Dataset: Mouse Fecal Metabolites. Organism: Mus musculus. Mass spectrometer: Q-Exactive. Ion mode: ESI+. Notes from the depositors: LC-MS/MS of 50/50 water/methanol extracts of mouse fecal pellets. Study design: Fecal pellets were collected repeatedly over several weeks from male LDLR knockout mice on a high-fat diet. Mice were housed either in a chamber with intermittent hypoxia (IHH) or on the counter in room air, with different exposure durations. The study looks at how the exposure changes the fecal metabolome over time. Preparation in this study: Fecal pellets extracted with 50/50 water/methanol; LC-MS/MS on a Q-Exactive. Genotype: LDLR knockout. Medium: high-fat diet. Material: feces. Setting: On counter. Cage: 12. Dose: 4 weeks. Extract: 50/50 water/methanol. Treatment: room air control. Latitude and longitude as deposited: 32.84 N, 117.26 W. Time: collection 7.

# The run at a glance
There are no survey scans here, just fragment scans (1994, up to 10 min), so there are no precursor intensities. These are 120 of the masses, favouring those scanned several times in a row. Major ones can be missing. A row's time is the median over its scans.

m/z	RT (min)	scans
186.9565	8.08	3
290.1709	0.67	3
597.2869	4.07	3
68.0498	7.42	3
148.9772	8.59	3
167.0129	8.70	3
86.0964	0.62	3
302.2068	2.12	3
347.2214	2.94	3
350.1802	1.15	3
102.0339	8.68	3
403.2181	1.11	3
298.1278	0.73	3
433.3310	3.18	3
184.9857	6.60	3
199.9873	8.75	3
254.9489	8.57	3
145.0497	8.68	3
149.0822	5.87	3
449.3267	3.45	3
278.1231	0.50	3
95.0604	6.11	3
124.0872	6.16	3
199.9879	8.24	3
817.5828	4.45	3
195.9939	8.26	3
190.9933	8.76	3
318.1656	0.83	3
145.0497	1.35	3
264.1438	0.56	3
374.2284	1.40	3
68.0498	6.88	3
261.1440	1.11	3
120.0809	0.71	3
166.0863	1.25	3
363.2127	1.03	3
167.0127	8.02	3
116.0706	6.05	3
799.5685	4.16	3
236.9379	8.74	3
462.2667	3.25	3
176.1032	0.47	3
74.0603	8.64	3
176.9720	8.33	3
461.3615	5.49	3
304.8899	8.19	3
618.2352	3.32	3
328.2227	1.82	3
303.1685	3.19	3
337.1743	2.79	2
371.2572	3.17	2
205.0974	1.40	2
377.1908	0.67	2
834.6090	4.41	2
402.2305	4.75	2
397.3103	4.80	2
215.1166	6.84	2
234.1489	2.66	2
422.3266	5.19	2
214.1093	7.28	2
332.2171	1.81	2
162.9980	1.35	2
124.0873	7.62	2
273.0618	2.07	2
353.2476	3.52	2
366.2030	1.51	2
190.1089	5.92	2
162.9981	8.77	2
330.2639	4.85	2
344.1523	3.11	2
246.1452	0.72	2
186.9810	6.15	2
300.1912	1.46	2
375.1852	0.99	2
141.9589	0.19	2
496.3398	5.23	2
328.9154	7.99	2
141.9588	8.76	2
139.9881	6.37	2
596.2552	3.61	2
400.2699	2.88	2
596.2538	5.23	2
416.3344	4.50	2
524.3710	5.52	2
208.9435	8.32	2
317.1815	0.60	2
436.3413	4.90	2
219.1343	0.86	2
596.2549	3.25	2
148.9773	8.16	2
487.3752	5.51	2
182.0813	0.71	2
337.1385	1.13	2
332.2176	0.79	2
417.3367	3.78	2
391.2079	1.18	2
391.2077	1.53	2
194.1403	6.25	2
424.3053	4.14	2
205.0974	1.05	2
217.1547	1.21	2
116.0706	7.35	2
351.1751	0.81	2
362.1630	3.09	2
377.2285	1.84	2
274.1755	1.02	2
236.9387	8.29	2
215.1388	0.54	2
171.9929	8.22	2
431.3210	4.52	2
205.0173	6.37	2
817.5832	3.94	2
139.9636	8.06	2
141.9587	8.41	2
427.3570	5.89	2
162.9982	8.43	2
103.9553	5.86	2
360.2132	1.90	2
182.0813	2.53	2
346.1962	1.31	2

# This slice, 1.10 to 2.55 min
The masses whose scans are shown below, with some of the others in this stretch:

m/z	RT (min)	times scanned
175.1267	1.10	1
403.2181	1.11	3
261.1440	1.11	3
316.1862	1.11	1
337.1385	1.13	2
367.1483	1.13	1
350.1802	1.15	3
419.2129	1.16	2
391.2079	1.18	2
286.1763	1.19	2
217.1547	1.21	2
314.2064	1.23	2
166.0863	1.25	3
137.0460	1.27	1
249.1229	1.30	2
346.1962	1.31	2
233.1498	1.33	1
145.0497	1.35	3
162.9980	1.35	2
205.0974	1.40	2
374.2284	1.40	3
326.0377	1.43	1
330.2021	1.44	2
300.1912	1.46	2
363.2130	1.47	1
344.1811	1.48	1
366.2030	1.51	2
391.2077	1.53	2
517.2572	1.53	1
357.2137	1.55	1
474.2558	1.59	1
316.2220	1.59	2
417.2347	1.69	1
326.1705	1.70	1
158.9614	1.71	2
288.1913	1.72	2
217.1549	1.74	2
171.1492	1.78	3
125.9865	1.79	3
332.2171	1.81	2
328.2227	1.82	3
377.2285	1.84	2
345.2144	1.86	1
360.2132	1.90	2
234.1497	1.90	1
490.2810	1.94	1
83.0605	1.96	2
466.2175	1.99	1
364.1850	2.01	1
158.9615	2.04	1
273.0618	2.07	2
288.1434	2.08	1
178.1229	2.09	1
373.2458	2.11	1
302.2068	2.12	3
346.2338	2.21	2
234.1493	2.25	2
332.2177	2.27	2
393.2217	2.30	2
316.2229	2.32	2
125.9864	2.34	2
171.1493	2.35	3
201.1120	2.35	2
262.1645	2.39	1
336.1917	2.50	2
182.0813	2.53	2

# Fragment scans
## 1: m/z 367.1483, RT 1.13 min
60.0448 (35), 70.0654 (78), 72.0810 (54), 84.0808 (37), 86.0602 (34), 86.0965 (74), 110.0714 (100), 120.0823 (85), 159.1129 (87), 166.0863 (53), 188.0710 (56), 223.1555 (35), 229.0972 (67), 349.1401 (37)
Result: Likely formula C17H22N2O7 ([M+H]+, ion C17H23N2O7+). This scan alone may not settle the call.
Fragment ions: 60.0448 C2H6NO+; 70.0654 C4H8N+; 72.0810 C4H10N+; 84.0808 C5H10N+; 86.0602 C4H8NO+; 86.0965 C5H12N+; 159.1129 C7H15N2O2+; 166.0863 C9H12NO2+; 188.0710 C11H10NO2+; 223.1555 C13H21NO2+•; 229.0972 C13H13N2O2+; 349.1401 C17H21N2O6+

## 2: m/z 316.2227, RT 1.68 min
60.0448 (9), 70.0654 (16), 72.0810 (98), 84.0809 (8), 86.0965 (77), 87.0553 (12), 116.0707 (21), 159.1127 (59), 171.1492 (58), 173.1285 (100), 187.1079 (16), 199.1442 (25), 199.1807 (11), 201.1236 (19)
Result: Likely formula C15H29N3O4 ([M+H]+, ion C15H30N3O4+).
Chance of each structure for C15H29N3O4 [M+H]+: CC(C)C(N)C(=O)NC(C(=O)NC(C(=O)O)C(C)C)C(C)C 0.23; not listed 0.77
Fragment ions: 60.0448 C2H6NO+; 70.0654 C4H8N+; 72.0810 C4H10N+; 84.0809 C5H10N+; 86.0965 C5H12N+; 87.0553 C3H7N2O+; 116.0707 C5H10NO2+; 159.1127 C7H15N2O2+; 171.1492 C9H19N2O+; 173.1285 C8H17N2O2+; 187.1079 C8H15N2O3+; 199.1442 C10H19N2O2+; 199.1807 C11H23N2O+; 201.1236 C9H17N2O3+

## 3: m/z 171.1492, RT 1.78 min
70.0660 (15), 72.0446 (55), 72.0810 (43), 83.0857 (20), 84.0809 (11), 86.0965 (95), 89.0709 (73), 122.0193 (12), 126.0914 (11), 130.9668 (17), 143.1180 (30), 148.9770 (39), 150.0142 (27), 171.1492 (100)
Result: Likely formula C9H18N2O ([M+H]+, ion C9H19N2O+).
Chance of each structure for C9H18N2O [M+H]+: 3-Cyclohexyl-1,1-dimethylurea, CN(C)C(=O)NC1CCCCC1 0.16; not listed 0.84
Fragment ions: 70.0660 C4H8N+; 72.0446 C3H6NO+; 72.0810 C4H10N+; 83.0857 C6H11+; 84.0809 C5H10N+; 86.0965 C5H12N+; 89.0709 C3H9N2O+; 126.0914 C7H12NO+; 143.1180 C7H15N2O+; 171.1492 precursor

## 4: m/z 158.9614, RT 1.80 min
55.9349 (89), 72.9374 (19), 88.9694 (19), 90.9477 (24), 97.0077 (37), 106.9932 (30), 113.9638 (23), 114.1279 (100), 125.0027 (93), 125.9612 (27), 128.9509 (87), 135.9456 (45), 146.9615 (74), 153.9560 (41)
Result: Reads as salt cluster ion.

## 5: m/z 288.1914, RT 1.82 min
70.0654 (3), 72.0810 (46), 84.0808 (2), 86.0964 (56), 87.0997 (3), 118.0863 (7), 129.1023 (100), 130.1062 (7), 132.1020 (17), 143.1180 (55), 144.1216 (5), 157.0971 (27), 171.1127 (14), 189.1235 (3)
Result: Likely formula C13H25N3O4 ([M+H]+, ion C13H26N3O4+). Class: Carboxylic acids and derivatives.
Chance of each structure for C13H25N3O4 [M+H]+: Gly-Val-Leu, CC(C)CC(NC(=O)C(NC(=O)CN)C(C)C)C(=O)O 0.32; Gly-Val-Ile, CCC(C)C(NC(=O)C(NC(=O)CN)C(C)C)C(=O)O 0.07; not listed 0.61
Fragment ions: 72.0810 C4H10N+; 86.0964 C5H12N+; 118.0863 C5H12NO2+; 129.1023 C6H13N2O+; 132.1020 C6H14NO2+; 143.1180 C7H15N2O+; 157.0971 C7H13N2O2+; 171.1127 C8H15N2O2+

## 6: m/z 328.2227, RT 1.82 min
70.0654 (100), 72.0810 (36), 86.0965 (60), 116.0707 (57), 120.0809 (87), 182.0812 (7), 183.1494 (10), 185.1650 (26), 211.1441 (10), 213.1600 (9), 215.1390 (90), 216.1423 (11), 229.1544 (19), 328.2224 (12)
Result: Likely formula C16H29N3O4 ([M+H]+, ion C16H30N3O4+). Class: Carboxylic acids and derivatives.
Chance of each structure for C16H29N3O4 [M+H]+: Ile-Val-Pro, CCC(C)C(N)C(=O)NC(C(=O)N1CCCC1C(=O)O)C(C)C 0.09; Ile-Pro-Val, CCC(C)C(N)C(=O)N1CCCC1C(=O)NC(C(=O)O)C(C)C 0.07; Val-Ile-Pro, CCC(C)C(NC(=O)C(N)C(C)C)C(=O)N1CCCC1C(=O)O 0.03; not listed 0.81
Fragment ions: 70.0654 C4H8N+; 72.0810 C4H10N+; 86.0965 C5H12N+; 116.0707 C5H10NO2+; 120.0809 C8H10N+; 182.0812 C9H12NO3+; 183.1494 C10H19N2O+; 185.1650 C10H21N2O+; 211.1441 C11H19N2O2+; 213.1600 C11H21N2O2+; 215.1390 C10H19N2O3+; 229.1544 C11H21N2O3+; 328.2224 precursor

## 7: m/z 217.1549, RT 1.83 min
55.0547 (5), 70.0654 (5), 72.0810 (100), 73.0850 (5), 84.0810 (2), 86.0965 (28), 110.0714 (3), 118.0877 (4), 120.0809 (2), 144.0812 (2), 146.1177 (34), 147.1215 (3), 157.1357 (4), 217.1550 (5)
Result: Likely formula C10H20N2O3 ([M+H]+, ion C10H21N2O3+). Class: Carboxylic acids and derivatives.
Chance of each structure for C10H20N2O3 [M+H]+: Valylvaline, CC(C)C(N)C(=O)NC(C(=O)O)C(C)C 0.17; not listed 0.83
Fragment ions: 55.0547 C4H7+; 70.0654 C4H8N+; 72.0810 C4H10N+; 86.0965 C5H12N+; 146.1177 C7H16NO2+; 217.1550 precursor

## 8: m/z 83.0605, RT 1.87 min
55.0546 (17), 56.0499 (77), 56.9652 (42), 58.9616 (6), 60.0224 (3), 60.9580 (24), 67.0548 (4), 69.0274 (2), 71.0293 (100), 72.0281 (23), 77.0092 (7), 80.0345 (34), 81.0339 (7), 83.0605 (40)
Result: The ion is C4H7N2+. This scan alone may not settle the call. Much of the strong signal is not assigned to this ion.

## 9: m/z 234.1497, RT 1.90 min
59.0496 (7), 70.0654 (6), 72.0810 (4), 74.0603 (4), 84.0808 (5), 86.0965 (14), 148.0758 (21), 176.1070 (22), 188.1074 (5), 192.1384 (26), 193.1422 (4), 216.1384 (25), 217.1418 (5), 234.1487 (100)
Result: The ion is C14H20NO2+.
Fragment ions: 59.0496 C3H7O+; 70.0654 C4H8N+; 72.0810 C4H10N+; 74.0603 C3H8NO+; 84.0808 C5H10N+; 86.0965 C5H12N+; 148.0758 C9H10NO+; 176.1070 C11H14NO+; 188.1074 C12H14NO+; 192.1384 C12H18NO+; 216.1384 C14H18NO+; 234.1487 precursor

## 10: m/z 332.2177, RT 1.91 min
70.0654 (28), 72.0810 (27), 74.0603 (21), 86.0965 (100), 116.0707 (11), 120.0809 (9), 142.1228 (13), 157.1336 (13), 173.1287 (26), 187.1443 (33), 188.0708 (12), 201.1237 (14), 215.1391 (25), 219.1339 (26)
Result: Likely formula C15H29N3O5 ([M+H]+, ion C15H30N3O5+).
Chance of each structure for C15H29N3O5 [M+H]+: Ile-Thr-Val, CCC(C)C(N)C(=O)NC(C(=O)NC(C(=O)O)C(C)C)C(C)O 0.14; not listed 0.86
Fragment ions: 70.0654 C4H8N+; 72.0810 C4H10N+; 74.0603 C3H8NO+; 86.0965 C5H12N+; 116.0707 C5H10NO2+; 120.0809 C8H10N+; 142.1228 C8H16NO+; 157.1336 C8H17N2O+; 173.1287 C8H17N2O2+; 187.1443 C9H19N2O2+; 201.1237 C9H17N2O3+; 215.1391 C10H19N2O3+; 219.1339 C9H19N2O4+

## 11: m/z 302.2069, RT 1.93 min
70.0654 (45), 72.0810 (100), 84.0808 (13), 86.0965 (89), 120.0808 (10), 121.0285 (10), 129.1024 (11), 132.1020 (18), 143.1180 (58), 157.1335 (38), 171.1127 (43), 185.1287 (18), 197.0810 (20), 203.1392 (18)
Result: Likely formula C14H27N3O4 ([M+H]+, ion C14H28N3O4+).
Chance of each structure for C14H27N3O4 [M+H]+: Ala-Ile-Val, CCC(C)C(NC(=O)C(C)N)C(=O)NC(C(=O)O)C(C)C 0.08; Ala-Val-Ile, CCC(C)C(NC(=O)C(NC(=O)C(C)N)C(C)C)C(=O)O 0.07; not listed 0.85
Fragment ions: 70.0654 C4H8N+; 72.0810 C4H10N+; 84.0808 C5H10N+; 86.0965 C5H12N+; 120.0808 C8H10N+; 121.0285 C7H5O2+; 129.1024 C6H13N2O+; 132.1020 C6H14NO2+; 143.1180 C7H15N2O+; 157.1335 C8H17N2O+; 171.1127 C8H15N2O2+; 185.1287 C9H17N2O2+; 203.1392 C9H19N2O3+

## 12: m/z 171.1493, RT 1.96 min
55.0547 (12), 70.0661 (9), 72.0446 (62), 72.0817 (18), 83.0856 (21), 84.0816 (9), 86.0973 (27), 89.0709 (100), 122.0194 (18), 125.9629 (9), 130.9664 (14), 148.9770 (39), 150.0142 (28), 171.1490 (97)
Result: Tentatively 3-Cyclohexyl-1,1-dimethylurea, CN(C)C(=O)NC1CCCCC1 (C9H18N2O, [M+H]+).
Chance of each structure for C9H18N2O [M+H]+: 3-Cyclohexyl-1,1-dimethylurea, CN(C)C(=O)NC1CCCCC1 0.61; not listed 0.39
Fragment ions: 55.0547 C4H7+; 70.0661 C4H8N+; 72.0446 C3H6NO+; 72.0817 C4H10N+; 83.0856 C6H11+; 84.0816 C5H10N+; 86.0973 C5H12N+; 89.0709 C3H9N2O+; 171.1490 precursor

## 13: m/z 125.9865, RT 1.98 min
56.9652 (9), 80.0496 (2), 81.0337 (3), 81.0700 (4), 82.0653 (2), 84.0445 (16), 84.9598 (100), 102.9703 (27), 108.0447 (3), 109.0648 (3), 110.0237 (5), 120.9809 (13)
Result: Probably not a sample metabolite as such: calcium adduct ion, CaC3H4NO2+.

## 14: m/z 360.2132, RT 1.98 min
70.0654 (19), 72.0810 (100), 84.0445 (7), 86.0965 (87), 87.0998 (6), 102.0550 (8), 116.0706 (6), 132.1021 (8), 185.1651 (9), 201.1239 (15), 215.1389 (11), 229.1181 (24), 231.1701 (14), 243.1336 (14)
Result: Likely formula C16H29N3O6 ([M+H]+, ion C16H30N3O6+).
Chance of each structure for C16H29N3O6 [M+H]+: Val-Glu-Ile, CCC(C)C(NC(=O)C(CCC(=O)O)NC(=O)C(N)C(C)C)C(=O)O 0.07; Glu-Val-Ile, CCC(C)C(NC(=O)C(NC(=O)C(N)CCC(=O)O)C(C)C)C(=O)O 0.03; not listed 0.90
Fragment ions: 70.0654 C4H8N+; 72.0810 C4H10N+; 84.0445 C4H6NO+; 86.0965 C5H12N+; 102.0550 C4H8NO2+; 116.0706 C5H10NO2+; 132.1021 C6H14NO2+; 185.1651 C10H21N2O+; 201.1239 C9H17N2O3+; 215.1389 C10H19N2O3+; 229.1181 C10H17N2O4+; 231.1701 C11H23N2O3+; 243.1336 C11H19N2O4+

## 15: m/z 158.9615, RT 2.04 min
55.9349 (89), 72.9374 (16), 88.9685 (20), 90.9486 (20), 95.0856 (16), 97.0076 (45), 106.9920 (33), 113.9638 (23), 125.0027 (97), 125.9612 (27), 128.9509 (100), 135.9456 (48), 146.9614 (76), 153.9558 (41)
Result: Reads as salt cluster ion.

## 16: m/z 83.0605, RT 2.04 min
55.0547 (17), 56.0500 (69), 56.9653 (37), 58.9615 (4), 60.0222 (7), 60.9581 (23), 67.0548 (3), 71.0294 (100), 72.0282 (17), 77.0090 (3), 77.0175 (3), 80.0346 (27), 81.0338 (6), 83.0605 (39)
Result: The ion is C4H7N2+. This scan alone may not settle the call. Much of the strong signal is not assigned to this ion.

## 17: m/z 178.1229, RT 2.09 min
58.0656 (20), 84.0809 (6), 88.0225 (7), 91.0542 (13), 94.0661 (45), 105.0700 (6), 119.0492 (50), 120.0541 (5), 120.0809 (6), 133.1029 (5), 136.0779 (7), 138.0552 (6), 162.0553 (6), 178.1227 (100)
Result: Likely formula C11H15NO ([M+H]+, ion C11H16NO+).
Chance of each structure for C11H15NO [M+H]+: N-(4-propan-2-ylphenyl)acetamide, CC(=O)Nc1ccc(C(C)C)cc1 0.09; 3-methyl-N-phenylbutanamide, CC(C)CC(=O)Nc1ccccc1 0.07; 4-methyl-N-propan-2-ylbenzamide, Cc1ccc(C(=O)NC(C)C)cc1 0.04; not listed 0.80
Fragment ions: 58.0656 C3H8N+; 84.0809 C5H10N+; 91.0542 C7H7+; 94.0661 C6H8N+; 105.0700 C8H9+; 119.0492 C8H7O+; 120.0809 C8H10N+; 178.1227 precursor

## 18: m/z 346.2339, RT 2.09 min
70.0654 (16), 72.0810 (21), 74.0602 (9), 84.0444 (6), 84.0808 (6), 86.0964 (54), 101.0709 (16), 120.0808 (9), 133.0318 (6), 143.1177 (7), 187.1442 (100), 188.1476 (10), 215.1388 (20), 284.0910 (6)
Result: Likely formula C16H31N3O5 ([M+H]+, ion C16H32N3O5+). Class: Polypeptides.
Chance of each structure for C16H31N3O5 [M+H]+: Thr-Ile-Ile, CCC(C)C(NC(=O)C(NC(=O)C(N)C(C)O)C(C)CC)C(=O)O 0.13; Thr-Ile-Leu, CCC(C)C(NC(=O)C(N)C(C)O)C(=O)NC(CC(C)C)C(=O)O 0.07; Thr-Leu-Ile, CCC(C)C(NC(=O)C(CC(C)C)NC(=O)C(N)C(C)O)C(=O)O 0.05; not listed 0.75
Fragment ions: 70.0654 C4H8N+; 72.0810 C4H10N+; 74.0602 C3H8NO+; 84.0444 C4H6NO+; 84.0808 C5H10N+; 86.0964 C5H12N+; 101.0709 C4H9N2O+; 120.0808 C8H10N+; 143.1177 C7H15N2O+; 187.1442 C9H19N2O2+; 215.1388 C10H19N2O3+

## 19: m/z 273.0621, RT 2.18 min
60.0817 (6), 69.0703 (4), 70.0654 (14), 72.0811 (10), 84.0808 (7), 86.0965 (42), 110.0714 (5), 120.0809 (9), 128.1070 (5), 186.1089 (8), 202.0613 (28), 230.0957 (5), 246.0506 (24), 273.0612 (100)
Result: Likely formula C12H8N4O4 ([M+H]+, ion C12H9N4O4+).

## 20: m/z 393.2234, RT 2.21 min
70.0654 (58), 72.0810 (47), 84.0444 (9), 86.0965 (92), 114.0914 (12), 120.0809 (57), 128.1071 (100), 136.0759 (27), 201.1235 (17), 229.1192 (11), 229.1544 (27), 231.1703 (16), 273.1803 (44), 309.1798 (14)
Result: Neutral losses: C6H10O5 to 231.1703. Fragments with one fitting formula: 120.0809 C8H10N+, 86.0965 C5H12N+, 84.0444 C4H6NO+, 72.0810 C4H10N+, 70.0654 C4H8N+. Often a marker: 120.0809 (phenylalanine immonium), 86.0965 (leucine or isoleucine immonium), 70.0654 (proline immonium); isomers are possible. Candidate ion formulas, none certain: C17H33N2O8+ 0.17.

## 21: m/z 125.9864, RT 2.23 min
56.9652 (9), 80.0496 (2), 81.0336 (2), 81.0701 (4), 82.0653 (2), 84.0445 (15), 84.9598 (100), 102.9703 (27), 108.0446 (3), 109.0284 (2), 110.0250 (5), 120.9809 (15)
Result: Probably not a sample metabolite as such: calcium adduct ion, CaC3H4NO2+.

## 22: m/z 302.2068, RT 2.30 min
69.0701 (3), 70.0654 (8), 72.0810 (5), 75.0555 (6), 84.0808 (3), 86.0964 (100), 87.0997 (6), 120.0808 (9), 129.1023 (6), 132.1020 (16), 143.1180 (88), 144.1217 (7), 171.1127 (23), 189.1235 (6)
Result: Likely formula C14H27N3O4 ([M+H]+, ion C14H28N3O4+).
Chance of each structure for C14H27N3O4 [M+H]+: Gly-Ile-Ile, CCC(C)C(NC(=O)C(NC(=O)CN)C(C)CC)C(=O)O 0.17; Gly-Leu-Ile, CCC(C)C(NC(=O)C(CC(C)C)NC(=O)CN)C(=O)O 0.05; Gly-Ile-Leu, CCC(C)C(NC(=O)CN)C(=O)NC(CC(C)C)C(=O)O 0.04; not listed 0.74
Fragment ions: 70.0654 C4H8N+; 72.0810 C4H10N+; 75.0555 C2H7N2O+; 86.0964 C5H12N+; 120.0808 C8H10N+; 129.1023 C6H13N2O+; 132.1020 C6H14NO2+; 143.1180 C7H15N2O+; 171.1127 C8H15N2O2+; 189.1235 C8H17N2O3+

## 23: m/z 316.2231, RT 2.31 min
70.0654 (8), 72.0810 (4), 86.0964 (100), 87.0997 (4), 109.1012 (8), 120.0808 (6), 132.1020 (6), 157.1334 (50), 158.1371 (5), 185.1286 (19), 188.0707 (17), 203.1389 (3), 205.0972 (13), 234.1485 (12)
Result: Likely formula C15H29N3O4 ([M+H]+, ion C15H30N3O4+).
Chance of each structure for C15H29N3O4 [M+H]+: Ala-Ile-Ile, CCC(C)C(NC(=O)C(NC(=O)C(C)N)C(C)CC)C(=O)O 0.08; Ala-Ile-Leu, CCC(C)C(NC(=O)C(C)N)C(=O)NC(CC(C)C)C(=O)O 0.06; Ala-Leu-Ile, CCC(C)C(NC(=O)C(CC(C)C)NC(=O)C(C)N)C(=O)O 0.05; Ala-Leu-Leu, CC(C)CC(NC(=O)C(CC(C)C)NC(=O)C(C)N)C(=O)O 0.03; not listed 0.78
Fragment ions: 70.0654 C4H8N+; 72.0810 C4H10N+; 86.0964 C5H12N+; 109.1012 C8H13+; 120.0808 C8H10N+; 132.1020 C6H14NO2+; 157.1334 C8H17N2O+; 185.1286 C9H17N2O2+; 234.1485 C14H20NO2+

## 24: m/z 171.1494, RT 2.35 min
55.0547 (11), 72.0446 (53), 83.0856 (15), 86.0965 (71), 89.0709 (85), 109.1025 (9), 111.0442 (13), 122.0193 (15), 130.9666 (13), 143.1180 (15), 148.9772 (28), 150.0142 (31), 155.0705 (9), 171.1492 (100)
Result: Likely formula C9H18N2O ([M+H]+, ion C9H19N2O+). This scan alone may not settle the call.
Fragment ions: 55.0547 C4H7+; 72.0446 C3H6NO+; 83.0856 C6H11+; 86.0965 C5H12N+; 89.0709 C3H9N2O+; 143.1180 C7H15N2O+; 171.1492 precursor

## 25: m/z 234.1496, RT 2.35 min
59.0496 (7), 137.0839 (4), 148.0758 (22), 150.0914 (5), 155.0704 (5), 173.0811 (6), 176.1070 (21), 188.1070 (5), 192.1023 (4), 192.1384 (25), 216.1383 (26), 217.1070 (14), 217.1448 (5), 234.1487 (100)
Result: The ion is C14H20NO2+.
Fragment ions: 59.0496 C3H7O+; 137.0839 C8H11NO+•; 148.0758 C9H10NO+; 150.0914 C9H12NO+; 176.1070 C11H14NO+; 188.1070 C12H14NO+; 192.1023 C11H14NO2+; 192.1384 C12H18NO+; 216.1383 C14H18NO+; 217.1448 C14H19NO+•; 234.1487 precursor

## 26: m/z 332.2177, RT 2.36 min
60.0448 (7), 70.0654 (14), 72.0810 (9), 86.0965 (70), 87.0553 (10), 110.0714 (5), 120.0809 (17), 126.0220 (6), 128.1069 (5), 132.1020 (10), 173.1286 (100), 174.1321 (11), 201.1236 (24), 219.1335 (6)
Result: [M+H]+ of C15H29N3O5; a weak lead is Ser-Ile-Leu, CCC(C)C(NC(=O)C(N)CO)C(=O)NC(CC(C)C)C(=O)O or something close to it. Class: Carboxylic acids and derivatives.
Fragment ions: 60.0448 C2H6NO+; 70.0654 C4H8N+; 72.0810 C4H10N+; 86.0965 C5H12N+; 87.0553 C3H7N2O+; 110.0714 C5H8N3+; 120.0809 C8H10N+; 128.1069 C7H14NO+; 132.1020 C6H14NO2+; 173.1286 C8H17N2O2+; 201.1236 C9H17N2O3+; 219.1335 C9H19N2O4+

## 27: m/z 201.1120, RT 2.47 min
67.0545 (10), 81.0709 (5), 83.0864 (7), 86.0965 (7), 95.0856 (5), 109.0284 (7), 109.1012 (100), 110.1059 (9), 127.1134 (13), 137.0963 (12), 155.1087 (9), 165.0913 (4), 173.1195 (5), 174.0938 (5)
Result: The ion is C10H17O4+.
Chance of each structure for C10H16O4 [M+H]+: Camphoric acid, CC1(C(=O)O)CCC(C(=O)O)C1(C)C 0.49; alpha-Carboxy-delta-nonalactone, CCCCC1CCC(C(=O)O)C(=O)O1 0.03; not listed 0.48
Fragment ions: 67.0545 C5H7+; 81.0709 C6H9+; 83.0864 C6H11+; 95.0856 C7H11+; 109.0284 C6H5O2+; 109.1012 C8H13+; 137.0963 C9H13O+; 165.0913 C10H13O2+

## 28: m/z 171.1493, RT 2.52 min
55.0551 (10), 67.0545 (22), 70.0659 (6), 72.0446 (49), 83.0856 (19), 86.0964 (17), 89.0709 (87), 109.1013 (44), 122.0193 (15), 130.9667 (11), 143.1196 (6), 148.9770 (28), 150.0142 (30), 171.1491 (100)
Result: Tentatively 3-Cyclohexyl-1,1-dimethylurea, CN(C)C(=O)NC1CCCCC1 (C9H18N2O, [M+H]+).
Chance of each structure for C9H18N2O [M+H]+: 3-Cyclohexyl-1,1-dimethylurea, CN(C)C(=O)NC1CCCCC1 0.61; not listed 0.39
Fragment ions: 55.0551 C4H7+; 67.0545 C5H7+; 70.0659 C4H8N+; 72.0446 C3H6NO+; 83.0856 C6H11+; 86.0964 C5H12N+; 89.0709 C3H9N2O+; 109.1013 C8H13+; 171.1491 precursor

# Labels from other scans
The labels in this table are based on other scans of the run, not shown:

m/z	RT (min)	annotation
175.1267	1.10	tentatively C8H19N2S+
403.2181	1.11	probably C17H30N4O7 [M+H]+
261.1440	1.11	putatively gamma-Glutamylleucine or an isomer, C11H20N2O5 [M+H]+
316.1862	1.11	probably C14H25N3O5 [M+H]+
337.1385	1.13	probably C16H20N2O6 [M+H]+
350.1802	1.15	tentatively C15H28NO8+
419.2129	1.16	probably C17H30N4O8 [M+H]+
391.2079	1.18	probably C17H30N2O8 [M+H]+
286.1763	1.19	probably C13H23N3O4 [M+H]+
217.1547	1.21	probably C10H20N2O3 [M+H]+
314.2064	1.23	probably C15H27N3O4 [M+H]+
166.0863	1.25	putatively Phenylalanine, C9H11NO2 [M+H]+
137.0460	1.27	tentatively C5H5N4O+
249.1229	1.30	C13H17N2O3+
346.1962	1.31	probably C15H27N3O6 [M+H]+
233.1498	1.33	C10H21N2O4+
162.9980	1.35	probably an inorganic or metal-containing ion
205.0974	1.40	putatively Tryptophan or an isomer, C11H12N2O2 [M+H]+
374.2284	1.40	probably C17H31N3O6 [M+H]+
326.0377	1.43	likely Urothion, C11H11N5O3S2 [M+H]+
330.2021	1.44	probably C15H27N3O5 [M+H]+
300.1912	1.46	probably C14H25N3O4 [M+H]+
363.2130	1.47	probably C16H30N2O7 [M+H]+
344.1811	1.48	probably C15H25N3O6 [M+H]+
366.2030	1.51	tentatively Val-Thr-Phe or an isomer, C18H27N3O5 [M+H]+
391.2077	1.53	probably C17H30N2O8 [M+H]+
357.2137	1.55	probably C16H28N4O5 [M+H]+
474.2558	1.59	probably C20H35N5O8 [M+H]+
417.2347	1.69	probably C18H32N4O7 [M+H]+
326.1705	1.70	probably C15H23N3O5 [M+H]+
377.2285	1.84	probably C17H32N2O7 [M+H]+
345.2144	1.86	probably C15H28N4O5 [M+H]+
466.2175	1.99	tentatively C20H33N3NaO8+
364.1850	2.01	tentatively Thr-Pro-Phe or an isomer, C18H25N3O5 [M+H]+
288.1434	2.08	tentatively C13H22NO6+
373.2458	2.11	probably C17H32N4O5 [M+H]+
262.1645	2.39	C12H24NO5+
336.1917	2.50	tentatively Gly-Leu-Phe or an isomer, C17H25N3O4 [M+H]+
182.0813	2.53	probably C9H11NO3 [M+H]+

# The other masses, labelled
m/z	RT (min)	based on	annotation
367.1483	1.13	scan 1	probably C17H22N2O7 [M+H]+
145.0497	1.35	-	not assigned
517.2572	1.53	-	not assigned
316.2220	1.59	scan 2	probably C15H29N3O4 [M+H]+
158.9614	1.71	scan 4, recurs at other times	probably a salt cluster ion (perhaps background, or a peak's tail)
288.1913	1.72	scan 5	probably C13H25N3O4 [M+H]+
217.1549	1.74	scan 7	probably C10H20N2O3 [M+H]+
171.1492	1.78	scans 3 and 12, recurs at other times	tentatively 3-Cyclohexyl-1,1-dimethylurea, C9H18N2O [M+H]+ (perhaps background, or a peak's tail)
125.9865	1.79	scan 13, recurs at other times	probably a calcium adduct ion (perhaps background, or a peak's tail)
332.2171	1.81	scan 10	probably C15H29N3O5 [M+H]+
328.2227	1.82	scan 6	probably C16H29N3O4 [M+H]+
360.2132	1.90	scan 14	probably C16H29N3O6 [M+H]+
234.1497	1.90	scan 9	C14H20NO2+
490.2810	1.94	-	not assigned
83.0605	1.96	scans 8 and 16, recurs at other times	probably C4H7N2+ (the spectrum may be mixed) (perhaps background, or a peak's tail)
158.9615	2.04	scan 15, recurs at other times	probably a salt cluster ion (perhaps background, or a peak's tail)
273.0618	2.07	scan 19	probably C12H8N4O4 [M+H]+
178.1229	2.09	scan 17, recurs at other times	probably C11H15NO [M+H]+ (perhaps background, or a peak's tail)
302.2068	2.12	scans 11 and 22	probably C14H27N3O4 [M+H]+
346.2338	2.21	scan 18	probably C16H31N3O5 [M+H]+
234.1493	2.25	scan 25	C14H20NO2+
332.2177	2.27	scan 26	tentatively Ser-Ile-Leu or an isomer, C15H29N3O5 [M+H]+
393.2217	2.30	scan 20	not assigned
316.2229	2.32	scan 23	probably C15H29N3O4 [M+H]+
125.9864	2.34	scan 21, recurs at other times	probably a calcium adduct ion (perhaps background, or a peak's tail)
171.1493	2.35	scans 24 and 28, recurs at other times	tentatively 3-Cyclohexyl-1,1-dimethylurea, C9H18N2O [M+H]+ (perhaps background, or a peak's tail)
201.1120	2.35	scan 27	C10H17O4+